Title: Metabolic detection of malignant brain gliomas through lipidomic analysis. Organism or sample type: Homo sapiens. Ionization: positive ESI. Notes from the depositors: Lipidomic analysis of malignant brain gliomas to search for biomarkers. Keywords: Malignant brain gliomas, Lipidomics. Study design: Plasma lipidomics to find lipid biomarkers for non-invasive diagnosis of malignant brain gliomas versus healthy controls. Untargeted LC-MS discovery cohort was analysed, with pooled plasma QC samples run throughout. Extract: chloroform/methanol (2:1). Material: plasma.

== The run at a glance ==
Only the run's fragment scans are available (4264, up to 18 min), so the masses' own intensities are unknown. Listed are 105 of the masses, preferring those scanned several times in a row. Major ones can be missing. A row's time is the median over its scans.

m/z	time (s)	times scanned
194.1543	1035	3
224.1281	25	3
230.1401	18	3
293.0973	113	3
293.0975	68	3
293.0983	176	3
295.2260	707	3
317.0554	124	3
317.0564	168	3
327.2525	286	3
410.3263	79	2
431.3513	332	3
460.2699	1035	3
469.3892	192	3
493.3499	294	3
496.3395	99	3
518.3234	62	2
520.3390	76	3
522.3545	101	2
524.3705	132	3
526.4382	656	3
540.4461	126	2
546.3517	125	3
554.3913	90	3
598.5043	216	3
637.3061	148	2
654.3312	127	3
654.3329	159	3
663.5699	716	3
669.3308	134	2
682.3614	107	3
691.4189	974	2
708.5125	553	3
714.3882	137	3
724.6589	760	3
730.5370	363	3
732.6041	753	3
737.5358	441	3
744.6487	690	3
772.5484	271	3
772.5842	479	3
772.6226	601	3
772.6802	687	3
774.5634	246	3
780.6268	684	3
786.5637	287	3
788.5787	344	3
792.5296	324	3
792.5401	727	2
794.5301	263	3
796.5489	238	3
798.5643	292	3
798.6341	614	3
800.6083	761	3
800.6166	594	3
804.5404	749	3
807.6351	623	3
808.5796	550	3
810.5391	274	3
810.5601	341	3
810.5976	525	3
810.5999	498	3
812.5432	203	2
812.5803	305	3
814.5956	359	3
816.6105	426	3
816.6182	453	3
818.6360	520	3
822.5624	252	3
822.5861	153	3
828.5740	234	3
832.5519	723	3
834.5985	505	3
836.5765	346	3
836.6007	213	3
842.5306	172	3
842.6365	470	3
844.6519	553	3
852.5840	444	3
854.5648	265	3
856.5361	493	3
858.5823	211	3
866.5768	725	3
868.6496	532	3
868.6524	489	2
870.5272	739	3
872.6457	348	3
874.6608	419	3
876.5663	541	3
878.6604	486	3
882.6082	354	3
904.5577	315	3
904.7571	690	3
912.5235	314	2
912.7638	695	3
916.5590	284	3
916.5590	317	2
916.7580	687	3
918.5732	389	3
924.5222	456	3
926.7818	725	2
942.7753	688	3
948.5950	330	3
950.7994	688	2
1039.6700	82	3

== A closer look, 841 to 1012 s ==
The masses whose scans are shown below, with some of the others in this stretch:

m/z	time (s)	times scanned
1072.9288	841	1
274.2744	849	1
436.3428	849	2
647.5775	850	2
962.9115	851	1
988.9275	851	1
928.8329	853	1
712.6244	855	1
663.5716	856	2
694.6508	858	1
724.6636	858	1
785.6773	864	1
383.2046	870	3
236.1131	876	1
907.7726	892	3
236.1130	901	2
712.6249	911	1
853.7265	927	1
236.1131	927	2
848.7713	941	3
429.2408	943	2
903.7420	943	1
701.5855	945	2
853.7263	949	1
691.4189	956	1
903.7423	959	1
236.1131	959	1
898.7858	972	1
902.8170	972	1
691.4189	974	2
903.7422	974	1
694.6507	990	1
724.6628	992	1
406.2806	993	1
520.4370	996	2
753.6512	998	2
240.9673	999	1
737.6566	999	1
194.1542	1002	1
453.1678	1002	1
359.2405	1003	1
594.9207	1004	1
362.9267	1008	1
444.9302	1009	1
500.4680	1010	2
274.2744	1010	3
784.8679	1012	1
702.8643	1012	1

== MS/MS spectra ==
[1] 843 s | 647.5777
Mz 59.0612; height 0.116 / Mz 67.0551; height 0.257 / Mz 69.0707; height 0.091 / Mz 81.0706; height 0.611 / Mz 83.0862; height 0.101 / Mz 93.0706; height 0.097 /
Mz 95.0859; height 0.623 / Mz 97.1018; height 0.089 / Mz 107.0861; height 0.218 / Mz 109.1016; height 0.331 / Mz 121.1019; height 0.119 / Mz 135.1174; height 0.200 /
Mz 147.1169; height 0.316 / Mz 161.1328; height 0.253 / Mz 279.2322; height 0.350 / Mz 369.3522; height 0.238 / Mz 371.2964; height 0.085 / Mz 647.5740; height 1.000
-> A weak lead: CE 18:3, C45H74O2, [M+H]+. Confidence 0.56.
Peak assignments:
647.5740: C45H75O2+ (precursor)
371.2964: C25H39O2+
369.3522: C27H45+
279.2322: C18H31O2+
161.1328: C12H17+
147.1169: C11H15+
135.1174: C10H15+
121.1019: C9H13+
109.1016: C8H13+
107.0861: C8H11+
97.1018: C7H13+
95.0859: C7H11+
93.0706: C7H9+
83.0862: C6H11+
81.0706: C6H9+
69.0707: C5H9+
67.0551: C5H7+

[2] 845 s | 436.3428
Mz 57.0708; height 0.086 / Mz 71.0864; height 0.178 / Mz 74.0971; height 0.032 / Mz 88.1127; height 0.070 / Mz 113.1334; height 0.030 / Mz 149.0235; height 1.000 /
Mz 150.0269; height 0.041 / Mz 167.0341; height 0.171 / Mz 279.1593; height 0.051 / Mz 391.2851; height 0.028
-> Likely formula C26H42O4 ([M+NH4]+, ion C26H46NO4+). Confidence 0.92. Class: Benzene and substituted derivatives.
Candidates for C26H42O4 [M+NH4]+, with the chance of each:
Dinonyl phthalate, CCCCCCCCCOC(=O)c1ccccc1C(=O)OCCCCCCCCC: 0.11
Octyl decyl phthalate, CCCCCCCCCCOC(=O)c1ccccc1C(=O)OCCCCCCCC: 0.05
1-O-heptyl 2-O-undecyl benzene-1,2-dicarboxylate, CCCCCCCCCCCOC(=O)c1ccccc1C(=O)OCCCCCCC: 0.04
bis(2-ethylheptyl) benzene-1,2-dicarboxylate, CCCCCC(CC)COC(=O)c1ccccc1C(=O)OCC(CC)CCCCC: 0.03
none of these: 0.77
Peak assignments:
279.1593: C16H23O4+
167.0341: C8H7O4+
149.0235: C8H5O3+
71.0864: C5H11+
57.0708: C4H9+

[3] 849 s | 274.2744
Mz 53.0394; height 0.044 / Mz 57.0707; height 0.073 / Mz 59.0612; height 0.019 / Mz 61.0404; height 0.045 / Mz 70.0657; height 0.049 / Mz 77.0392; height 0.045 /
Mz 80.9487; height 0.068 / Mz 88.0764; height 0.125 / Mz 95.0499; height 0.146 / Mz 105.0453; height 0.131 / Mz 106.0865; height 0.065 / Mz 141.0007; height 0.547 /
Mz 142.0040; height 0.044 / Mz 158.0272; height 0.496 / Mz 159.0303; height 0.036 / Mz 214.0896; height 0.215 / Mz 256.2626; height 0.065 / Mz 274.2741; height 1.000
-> Composition C16H36NO2+; not identified further. Some main peaks are unassigned, so the spectrum may be mixed.

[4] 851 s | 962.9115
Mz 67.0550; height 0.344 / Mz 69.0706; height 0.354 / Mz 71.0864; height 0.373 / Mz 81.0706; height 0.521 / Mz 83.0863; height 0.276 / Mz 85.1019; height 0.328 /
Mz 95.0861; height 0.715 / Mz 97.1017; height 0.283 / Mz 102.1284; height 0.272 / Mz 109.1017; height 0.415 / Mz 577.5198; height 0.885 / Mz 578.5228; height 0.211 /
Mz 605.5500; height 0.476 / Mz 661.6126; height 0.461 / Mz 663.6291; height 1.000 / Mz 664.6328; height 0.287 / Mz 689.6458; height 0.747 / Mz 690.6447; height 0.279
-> Composition C61H120NO6+; not identified further. Confidence 0.99. Class: Glycerolipids.
Peak assignments:
690.6447: C44H84NO4+
689.6458: C45H85O4+
663.6291: C43H83O4+
661.6126: C43H81O4+
605.5500: C39H73O4+
577.5198: C37H69O4+
109.1017: C8H13+
97.1017: C7H13+
95.0861: C7H11+
85.1019: C6H13+
83.0863: C6H11+
81.0706: C6H9+
71.0864: C5H11+
69.0706: C5H9+
67.0550: C5H7+

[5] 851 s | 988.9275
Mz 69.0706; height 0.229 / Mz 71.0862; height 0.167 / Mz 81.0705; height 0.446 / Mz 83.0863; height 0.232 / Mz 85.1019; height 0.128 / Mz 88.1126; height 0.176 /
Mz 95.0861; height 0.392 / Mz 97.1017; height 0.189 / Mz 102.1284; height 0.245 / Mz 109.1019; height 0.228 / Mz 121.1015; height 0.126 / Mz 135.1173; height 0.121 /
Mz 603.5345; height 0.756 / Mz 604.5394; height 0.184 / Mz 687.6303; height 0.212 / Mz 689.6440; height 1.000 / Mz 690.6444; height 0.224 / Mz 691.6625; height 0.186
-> Composition C63H122NO6+; not identified further. Confidence 1.00. Class: Glycerolipids.
Peak assignments:
691.6625: C45H87O4+
689.6440: C45H85O4+
687.6303: C45H83O4+
603.5345: C39H71O4+
135.1173: C10H15+
121.1015: C9H13+
109.1019: C8H13+
97.1017: C7H13+
95.0861: C7H11+
85.1019: C6H13+
83.0863: C6H11+
81.0705: C6H9+
71.0862: C5H11+
69.0706: C5H9+

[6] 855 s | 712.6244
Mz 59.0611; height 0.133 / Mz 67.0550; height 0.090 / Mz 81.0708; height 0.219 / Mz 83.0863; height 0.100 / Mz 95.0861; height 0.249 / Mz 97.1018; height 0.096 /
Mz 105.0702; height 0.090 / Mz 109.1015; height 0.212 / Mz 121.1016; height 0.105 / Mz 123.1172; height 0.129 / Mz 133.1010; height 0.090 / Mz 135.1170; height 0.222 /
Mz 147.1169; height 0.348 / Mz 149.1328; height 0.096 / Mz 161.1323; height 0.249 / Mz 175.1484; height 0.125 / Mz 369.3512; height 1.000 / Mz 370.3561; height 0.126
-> [M+NH4]+ of C46H78O4; a weak lead is CCCCCCCCC=CCCCCCCCC(=O)OC(=O)OC1CCC2(C)C(=CCC3C2CCC2(C)C(C(C)CCCC(C)C)CCC32)C1 or something close to it. Confidence 0.52. Class: Steroids and steroid derivatives.
Peak assignments:
369.3512: C27H45+
175.1484: C13H19+
161.1323: C12H17+
149.1328: C11H17+
147.1169: C11H15+
135.1170: C10H15+
133.1010: C10H13+
123.1172: C9H15+
121.1016: C9H13+
109.1015: C8H13+
105.0702: C8H9+
97.1018: C7H13+
95.0861: C7H11+
83.0863: C6H11+
81.0708: C6H9+
67.0550: C5H7+

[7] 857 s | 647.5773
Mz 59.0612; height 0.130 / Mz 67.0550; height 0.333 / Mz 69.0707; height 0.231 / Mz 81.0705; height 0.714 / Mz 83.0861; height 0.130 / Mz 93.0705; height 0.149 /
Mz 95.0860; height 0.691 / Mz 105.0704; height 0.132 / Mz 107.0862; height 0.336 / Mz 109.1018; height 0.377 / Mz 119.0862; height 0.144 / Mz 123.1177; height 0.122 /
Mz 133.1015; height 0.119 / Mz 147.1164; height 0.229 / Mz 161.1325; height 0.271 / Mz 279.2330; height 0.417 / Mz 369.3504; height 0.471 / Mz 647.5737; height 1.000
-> A weak lead: CE 18:3, C45H74O2, [M+H]+. Confidence 0.56.
Peak assignments:
647.5737: C45H75O2+ (precursor)
369.3504: C27H45+
279.2330: C18H31O2+
161.1325: C12H17+
147.1164: C11H15+
133.1015: C10H13+
123.1177: C9H15+
119.0862: C9H11+
109.1018: C8H13+
107.0862: C8H11+
105.0704: C8H9+
95.0860: C7H11+
93.0705: C7H9+
83.0861: C6H11+
81.0705: C6H9+
69.0707: C5H9+
67.0550: C5H7+

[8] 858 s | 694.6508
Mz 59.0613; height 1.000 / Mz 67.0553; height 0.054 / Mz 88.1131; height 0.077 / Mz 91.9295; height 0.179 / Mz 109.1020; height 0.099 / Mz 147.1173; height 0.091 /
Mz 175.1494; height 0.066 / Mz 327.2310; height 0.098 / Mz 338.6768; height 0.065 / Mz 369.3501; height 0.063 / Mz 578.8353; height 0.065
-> Composition C47H84NO2+; not identified further. Some main peaks are unassigned, so the spectrum may be mixed.

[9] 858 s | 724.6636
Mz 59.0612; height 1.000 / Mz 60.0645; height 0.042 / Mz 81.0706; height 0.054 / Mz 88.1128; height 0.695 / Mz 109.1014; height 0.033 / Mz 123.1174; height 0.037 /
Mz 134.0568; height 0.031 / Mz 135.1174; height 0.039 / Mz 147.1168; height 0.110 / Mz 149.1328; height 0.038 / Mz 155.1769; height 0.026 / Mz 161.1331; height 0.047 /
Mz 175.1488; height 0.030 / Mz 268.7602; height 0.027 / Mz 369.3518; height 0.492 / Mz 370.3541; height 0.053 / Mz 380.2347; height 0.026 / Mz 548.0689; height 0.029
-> By mass alone: 147.1168 C11H15+, 88.1128 C5H14N+, 81.0706 C6H9+, 59.0612 C2H7N2+.

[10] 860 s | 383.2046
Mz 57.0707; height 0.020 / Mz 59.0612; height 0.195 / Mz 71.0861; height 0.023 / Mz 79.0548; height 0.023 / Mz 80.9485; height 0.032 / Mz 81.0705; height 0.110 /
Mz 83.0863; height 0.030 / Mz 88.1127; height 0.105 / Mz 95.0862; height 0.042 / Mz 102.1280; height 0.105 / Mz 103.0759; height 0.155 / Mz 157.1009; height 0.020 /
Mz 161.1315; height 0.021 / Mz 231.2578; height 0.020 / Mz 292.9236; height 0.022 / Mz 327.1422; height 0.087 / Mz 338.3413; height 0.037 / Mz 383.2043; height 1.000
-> Best ion formula, uncertain: C18H32NaO7+.

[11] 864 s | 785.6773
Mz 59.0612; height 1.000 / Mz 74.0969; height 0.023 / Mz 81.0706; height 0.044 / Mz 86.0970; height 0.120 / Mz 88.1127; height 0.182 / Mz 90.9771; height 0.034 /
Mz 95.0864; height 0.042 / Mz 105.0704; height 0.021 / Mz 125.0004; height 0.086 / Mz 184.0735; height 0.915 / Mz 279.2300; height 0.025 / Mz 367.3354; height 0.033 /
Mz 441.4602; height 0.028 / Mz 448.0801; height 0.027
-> By mass alone: 88.1127 C5H14N+, 86.0970 C5H12N+, 59.0612 C2H7N2+.

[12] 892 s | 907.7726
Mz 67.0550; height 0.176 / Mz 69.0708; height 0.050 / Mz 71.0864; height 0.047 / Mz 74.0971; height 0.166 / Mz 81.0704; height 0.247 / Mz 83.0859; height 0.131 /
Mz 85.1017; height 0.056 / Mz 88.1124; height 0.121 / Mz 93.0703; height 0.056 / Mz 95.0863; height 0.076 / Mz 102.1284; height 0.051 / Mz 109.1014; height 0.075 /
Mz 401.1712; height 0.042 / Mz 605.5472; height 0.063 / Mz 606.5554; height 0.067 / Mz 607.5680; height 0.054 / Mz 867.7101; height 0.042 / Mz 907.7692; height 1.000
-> Best ion formula, uncertain: C57H104NaO6+.
Peak assignments:
907.7692: C57H104NaO6+ (precursor)
605.5472: C37H74NaO4+
109.1014: C8H13+
95.0863: C7H11+
93.0703: C7H9+
85.1017: C6H13+
83.0859: C6H11+
81.0704: C6H9+
71.0864: C5H11+
69.0708: C5H9+
67.0550: C5H7+

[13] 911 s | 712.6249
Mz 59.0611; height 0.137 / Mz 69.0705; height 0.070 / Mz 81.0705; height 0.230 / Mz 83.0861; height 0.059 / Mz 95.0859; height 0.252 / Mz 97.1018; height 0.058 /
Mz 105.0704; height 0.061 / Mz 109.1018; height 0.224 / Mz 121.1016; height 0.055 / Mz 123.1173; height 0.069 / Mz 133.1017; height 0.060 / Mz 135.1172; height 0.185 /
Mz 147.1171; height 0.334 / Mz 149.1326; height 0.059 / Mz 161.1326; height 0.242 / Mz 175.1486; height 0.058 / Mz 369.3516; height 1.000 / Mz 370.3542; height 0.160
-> [M+NH4]+ of C46H78O4; a weak lead is CCCCCCCCC=CCCCCCCCC(=O)OC(=O)OC1CCC2(C)C(=CCC3C2CCC2(C)C(C(C)CCCC(C)C)CCC32)C1 or something close to it. Confidence 0.52. Class: Steroids and steroid derivatives.
Peak assignments:
369.3516: C27H45+
175.1486: C13H19+
161.1326: C12H17+
149.1326: C11H17+
147.1171: C11H15+
135.1172: C10H15+
133.1017: C10H13+
123.1173: C9H15+
121.1016: C9H13+
109.1018: C8H13+
105.0704: C8H9+
97.1018: C7H13+
95.0859: C7H11+
83.0861: C6H11+
81.0705: C6H9+
69.0705: C5H9+

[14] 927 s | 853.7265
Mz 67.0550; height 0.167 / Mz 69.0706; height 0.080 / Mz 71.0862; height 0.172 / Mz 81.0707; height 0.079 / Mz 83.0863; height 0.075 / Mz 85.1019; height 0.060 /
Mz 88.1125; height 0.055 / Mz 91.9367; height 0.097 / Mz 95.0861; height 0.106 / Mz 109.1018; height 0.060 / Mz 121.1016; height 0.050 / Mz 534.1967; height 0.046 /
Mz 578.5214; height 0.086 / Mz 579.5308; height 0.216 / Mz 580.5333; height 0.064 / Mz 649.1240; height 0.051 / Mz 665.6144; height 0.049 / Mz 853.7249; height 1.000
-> Best ion formula, uncertain: C53H98NaO6+.
Peak assignments:
853.7249: C53H98NaO6+ (precursor)
665.6144: C42H81O5+
579.5308: C35H72NaO4+
121.1016: C9H13+
109.1018: C8H13+
95.0861: C7H11+
85.1019: C6H13+
83.0863: C6H11+
81.0707: C6H9+
71.0862: C5H11+
69.0706: C5H9+
67.0550: C5H7+

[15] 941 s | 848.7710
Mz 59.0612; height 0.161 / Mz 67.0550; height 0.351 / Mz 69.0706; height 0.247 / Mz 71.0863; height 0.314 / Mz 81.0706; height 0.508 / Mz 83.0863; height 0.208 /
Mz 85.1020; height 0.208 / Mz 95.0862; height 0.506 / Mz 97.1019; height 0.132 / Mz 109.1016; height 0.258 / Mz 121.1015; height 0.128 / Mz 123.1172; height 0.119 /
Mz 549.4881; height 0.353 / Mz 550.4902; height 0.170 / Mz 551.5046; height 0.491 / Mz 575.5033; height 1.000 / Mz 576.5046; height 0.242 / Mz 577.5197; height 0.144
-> Composition C53H102NO6+; not identified further. Confidence 1.00. Class: Glycerolipids.
Peak assignments:
577.5197: C37H69O4+
575.5033: C37H67O4+
551.5046: C35H67O4+
549.4881: C35H65O4+
123.1172: C9H15+
121.1015: C9H13+
109.1016: C8H13+
97.1019: C7H13+
95.0862: C7H11+
85.1020: C6H13+
83.0863: C6H11+
81.0706: C6H9+
71.0863: C5H11+
69.0706: C5H9+
67.0550: C5H7+

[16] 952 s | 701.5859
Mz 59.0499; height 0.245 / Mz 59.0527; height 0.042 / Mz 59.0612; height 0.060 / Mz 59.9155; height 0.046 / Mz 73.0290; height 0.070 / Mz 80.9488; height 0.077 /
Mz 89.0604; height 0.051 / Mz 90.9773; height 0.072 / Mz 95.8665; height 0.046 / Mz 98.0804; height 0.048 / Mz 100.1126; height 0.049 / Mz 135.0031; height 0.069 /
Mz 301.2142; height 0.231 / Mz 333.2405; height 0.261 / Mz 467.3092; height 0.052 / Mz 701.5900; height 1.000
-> By mass alone: 100.1126 C6H14N+, 89.0604 C4H9O2+, 73.0290 C3H5O2+, 59.0612 C2H7N2+, 59.0499 C3H7O+.

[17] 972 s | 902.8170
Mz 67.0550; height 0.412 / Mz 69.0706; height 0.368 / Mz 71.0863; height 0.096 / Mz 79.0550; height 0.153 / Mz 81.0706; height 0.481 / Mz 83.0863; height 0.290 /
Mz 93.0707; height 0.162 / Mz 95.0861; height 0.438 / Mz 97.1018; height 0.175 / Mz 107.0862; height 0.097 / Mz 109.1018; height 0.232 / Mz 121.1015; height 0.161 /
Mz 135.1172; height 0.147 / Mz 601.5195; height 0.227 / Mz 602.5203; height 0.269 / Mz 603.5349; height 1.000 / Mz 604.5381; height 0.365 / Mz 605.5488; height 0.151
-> Composition C57H108NO6+; not identified further. Confidence 1.00. Class: Glycerolipids.
Peak assignments:
605.5488: C39H73O4+
603.5349: C39H71O4+
602.5203: C38H68NO4+
601.5195: C39H69O4+
135.1172: C10H15+
121.1015: C9H13+
109.1018: C8H13+
107.0862: C8H11+
97.1018: C7H13+
95.0861: C7H11+
93.0707: C7H9+
83.0863: C6H11+
81.0706: C6H9+
79.0550: C6H7+
71.0863: C5H11+
69.0706: C5H9+
67.0550: C5H7+

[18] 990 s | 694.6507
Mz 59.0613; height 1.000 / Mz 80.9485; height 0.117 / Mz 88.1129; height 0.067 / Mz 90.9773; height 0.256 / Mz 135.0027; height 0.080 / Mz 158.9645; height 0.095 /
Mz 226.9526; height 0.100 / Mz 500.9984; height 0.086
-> By mass alone: 88.1129 C5H14N+, 59.0613 C2H7N2+.

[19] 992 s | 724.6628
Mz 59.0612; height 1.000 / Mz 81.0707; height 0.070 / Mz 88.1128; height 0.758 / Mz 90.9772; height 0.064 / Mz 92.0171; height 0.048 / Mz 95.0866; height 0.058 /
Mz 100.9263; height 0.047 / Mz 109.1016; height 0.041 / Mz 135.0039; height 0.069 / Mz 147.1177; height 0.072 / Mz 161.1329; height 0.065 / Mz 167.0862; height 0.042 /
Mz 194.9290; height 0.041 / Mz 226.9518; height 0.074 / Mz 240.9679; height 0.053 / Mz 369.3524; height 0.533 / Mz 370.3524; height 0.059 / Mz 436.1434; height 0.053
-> By mass alone: 161.1329 C12H17+, 147.1177 C11H15+, 95.0866 C7H11+, 88.1128 C5H14N+, 81.0707 C6H9+, 59.0612 C2H7N2+.

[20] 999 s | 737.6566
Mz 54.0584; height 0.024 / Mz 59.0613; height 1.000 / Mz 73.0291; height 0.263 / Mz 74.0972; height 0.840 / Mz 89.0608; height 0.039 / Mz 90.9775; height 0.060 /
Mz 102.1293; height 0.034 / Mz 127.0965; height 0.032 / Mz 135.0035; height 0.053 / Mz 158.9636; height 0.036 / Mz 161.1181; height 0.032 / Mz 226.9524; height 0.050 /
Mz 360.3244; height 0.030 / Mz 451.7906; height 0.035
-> By mass alone: 74.0972 C4H12N+, 73.0291 C3H5O2+, 59.0613 C2H7N2+.

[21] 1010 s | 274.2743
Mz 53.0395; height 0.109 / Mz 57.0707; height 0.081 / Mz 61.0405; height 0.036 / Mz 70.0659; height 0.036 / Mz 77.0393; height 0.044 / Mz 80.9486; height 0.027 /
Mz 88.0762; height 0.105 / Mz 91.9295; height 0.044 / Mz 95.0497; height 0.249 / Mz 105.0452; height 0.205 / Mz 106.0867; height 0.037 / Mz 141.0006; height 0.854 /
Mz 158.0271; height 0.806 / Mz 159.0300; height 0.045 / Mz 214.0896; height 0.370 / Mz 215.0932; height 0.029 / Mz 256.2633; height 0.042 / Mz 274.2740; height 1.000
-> Composition C16H36NO2+; not identified further. Some main peaks are unassigned, so the spectrum may be mixed.

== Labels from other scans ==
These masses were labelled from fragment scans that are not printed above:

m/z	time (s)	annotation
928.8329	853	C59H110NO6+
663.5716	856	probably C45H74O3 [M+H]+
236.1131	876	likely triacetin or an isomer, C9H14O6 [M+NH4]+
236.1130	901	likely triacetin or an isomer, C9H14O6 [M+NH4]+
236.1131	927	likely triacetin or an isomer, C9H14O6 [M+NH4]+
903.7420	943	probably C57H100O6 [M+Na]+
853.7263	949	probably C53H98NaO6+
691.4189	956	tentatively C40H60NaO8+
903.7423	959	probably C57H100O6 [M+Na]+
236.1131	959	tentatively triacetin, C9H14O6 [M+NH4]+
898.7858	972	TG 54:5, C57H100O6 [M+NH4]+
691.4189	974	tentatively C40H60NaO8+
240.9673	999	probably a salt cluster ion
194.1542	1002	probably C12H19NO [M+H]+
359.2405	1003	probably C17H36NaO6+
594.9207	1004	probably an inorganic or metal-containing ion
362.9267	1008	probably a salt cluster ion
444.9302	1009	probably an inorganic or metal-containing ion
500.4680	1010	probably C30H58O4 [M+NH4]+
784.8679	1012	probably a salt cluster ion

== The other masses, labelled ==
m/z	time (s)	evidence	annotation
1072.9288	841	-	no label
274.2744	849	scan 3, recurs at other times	probably C16H36NO2+ (the spectrum may be mixed) (perhaps background, or a peak's tail)
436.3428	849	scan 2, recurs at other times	probably C26H42O4 [M+NH4]+ (perhaps background, or a peak's tail)
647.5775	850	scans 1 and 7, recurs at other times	tentatively CE 18:3, C45H74O2 [M+H]+ (perhaps background, or a peak's tail)
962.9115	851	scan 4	C61H120NO6+
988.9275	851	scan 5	C63H122NO6+
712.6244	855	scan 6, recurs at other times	tentatively CCCCCCCCC=CCCCCCCCC(=O)OC(=O)OC1CCC2(C)C(=CCC3C2CCC2(C)C(C(C)CCCC(C)C)CCC32)C1 or an isomer, C46H78O4 [M+NH4]+ (perhaps background, or a peak's tail)
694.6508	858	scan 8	probably C47H84NO2+ (the spectrum may be mixed)
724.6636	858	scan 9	no label
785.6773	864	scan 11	no label
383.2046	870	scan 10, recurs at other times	tentatively C18H32NaO7+ (perhaps background, or a peak's tail)
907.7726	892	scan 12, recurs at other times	tentatively C57H104NaO6+ (perhaps background, or a peak's tail)
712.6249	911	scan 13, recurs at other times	tentatively CCCCCCCCC=CCCCCCCCC(=O)OC(=O)OC1CCC2(C)C(=CCC3C2CCC2(C)C(C(C)CCCC(C)C)CCC32)C1 or an isomer, C46H78O4 [M+NH4]+ (perhaps background, or a peak's tail)
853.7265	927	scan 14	tentatively C53H98NaO6+
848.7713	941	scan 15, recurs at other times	C53H102NO6+ (perhaps background, or a peak's tail)
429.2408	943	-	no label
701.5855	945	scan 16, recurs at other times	no label (perhaps background, or a peak's tail)
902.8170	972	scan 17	C57H108NO6+
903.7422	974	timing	probably [M+Na]+ of the molecule that gives 898.7858 (TG 54:5)
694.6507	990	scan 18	no label
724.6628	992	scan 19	no label
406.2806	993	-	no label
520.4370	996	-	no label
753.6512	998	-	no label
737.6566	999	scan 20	no label
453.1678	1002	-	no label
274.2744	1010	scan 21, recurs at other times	probably C16H36NO2+ (the spectrum may be mixed) (perhaps background, or a peak's tail)
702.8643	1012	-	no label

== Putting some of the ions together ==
- At 972 s, 2 masses probably come from one molecule, TG 54:5 (C57H100O6): 898.7858 [M+NH4]+ and 903.7422 [M+Na]+.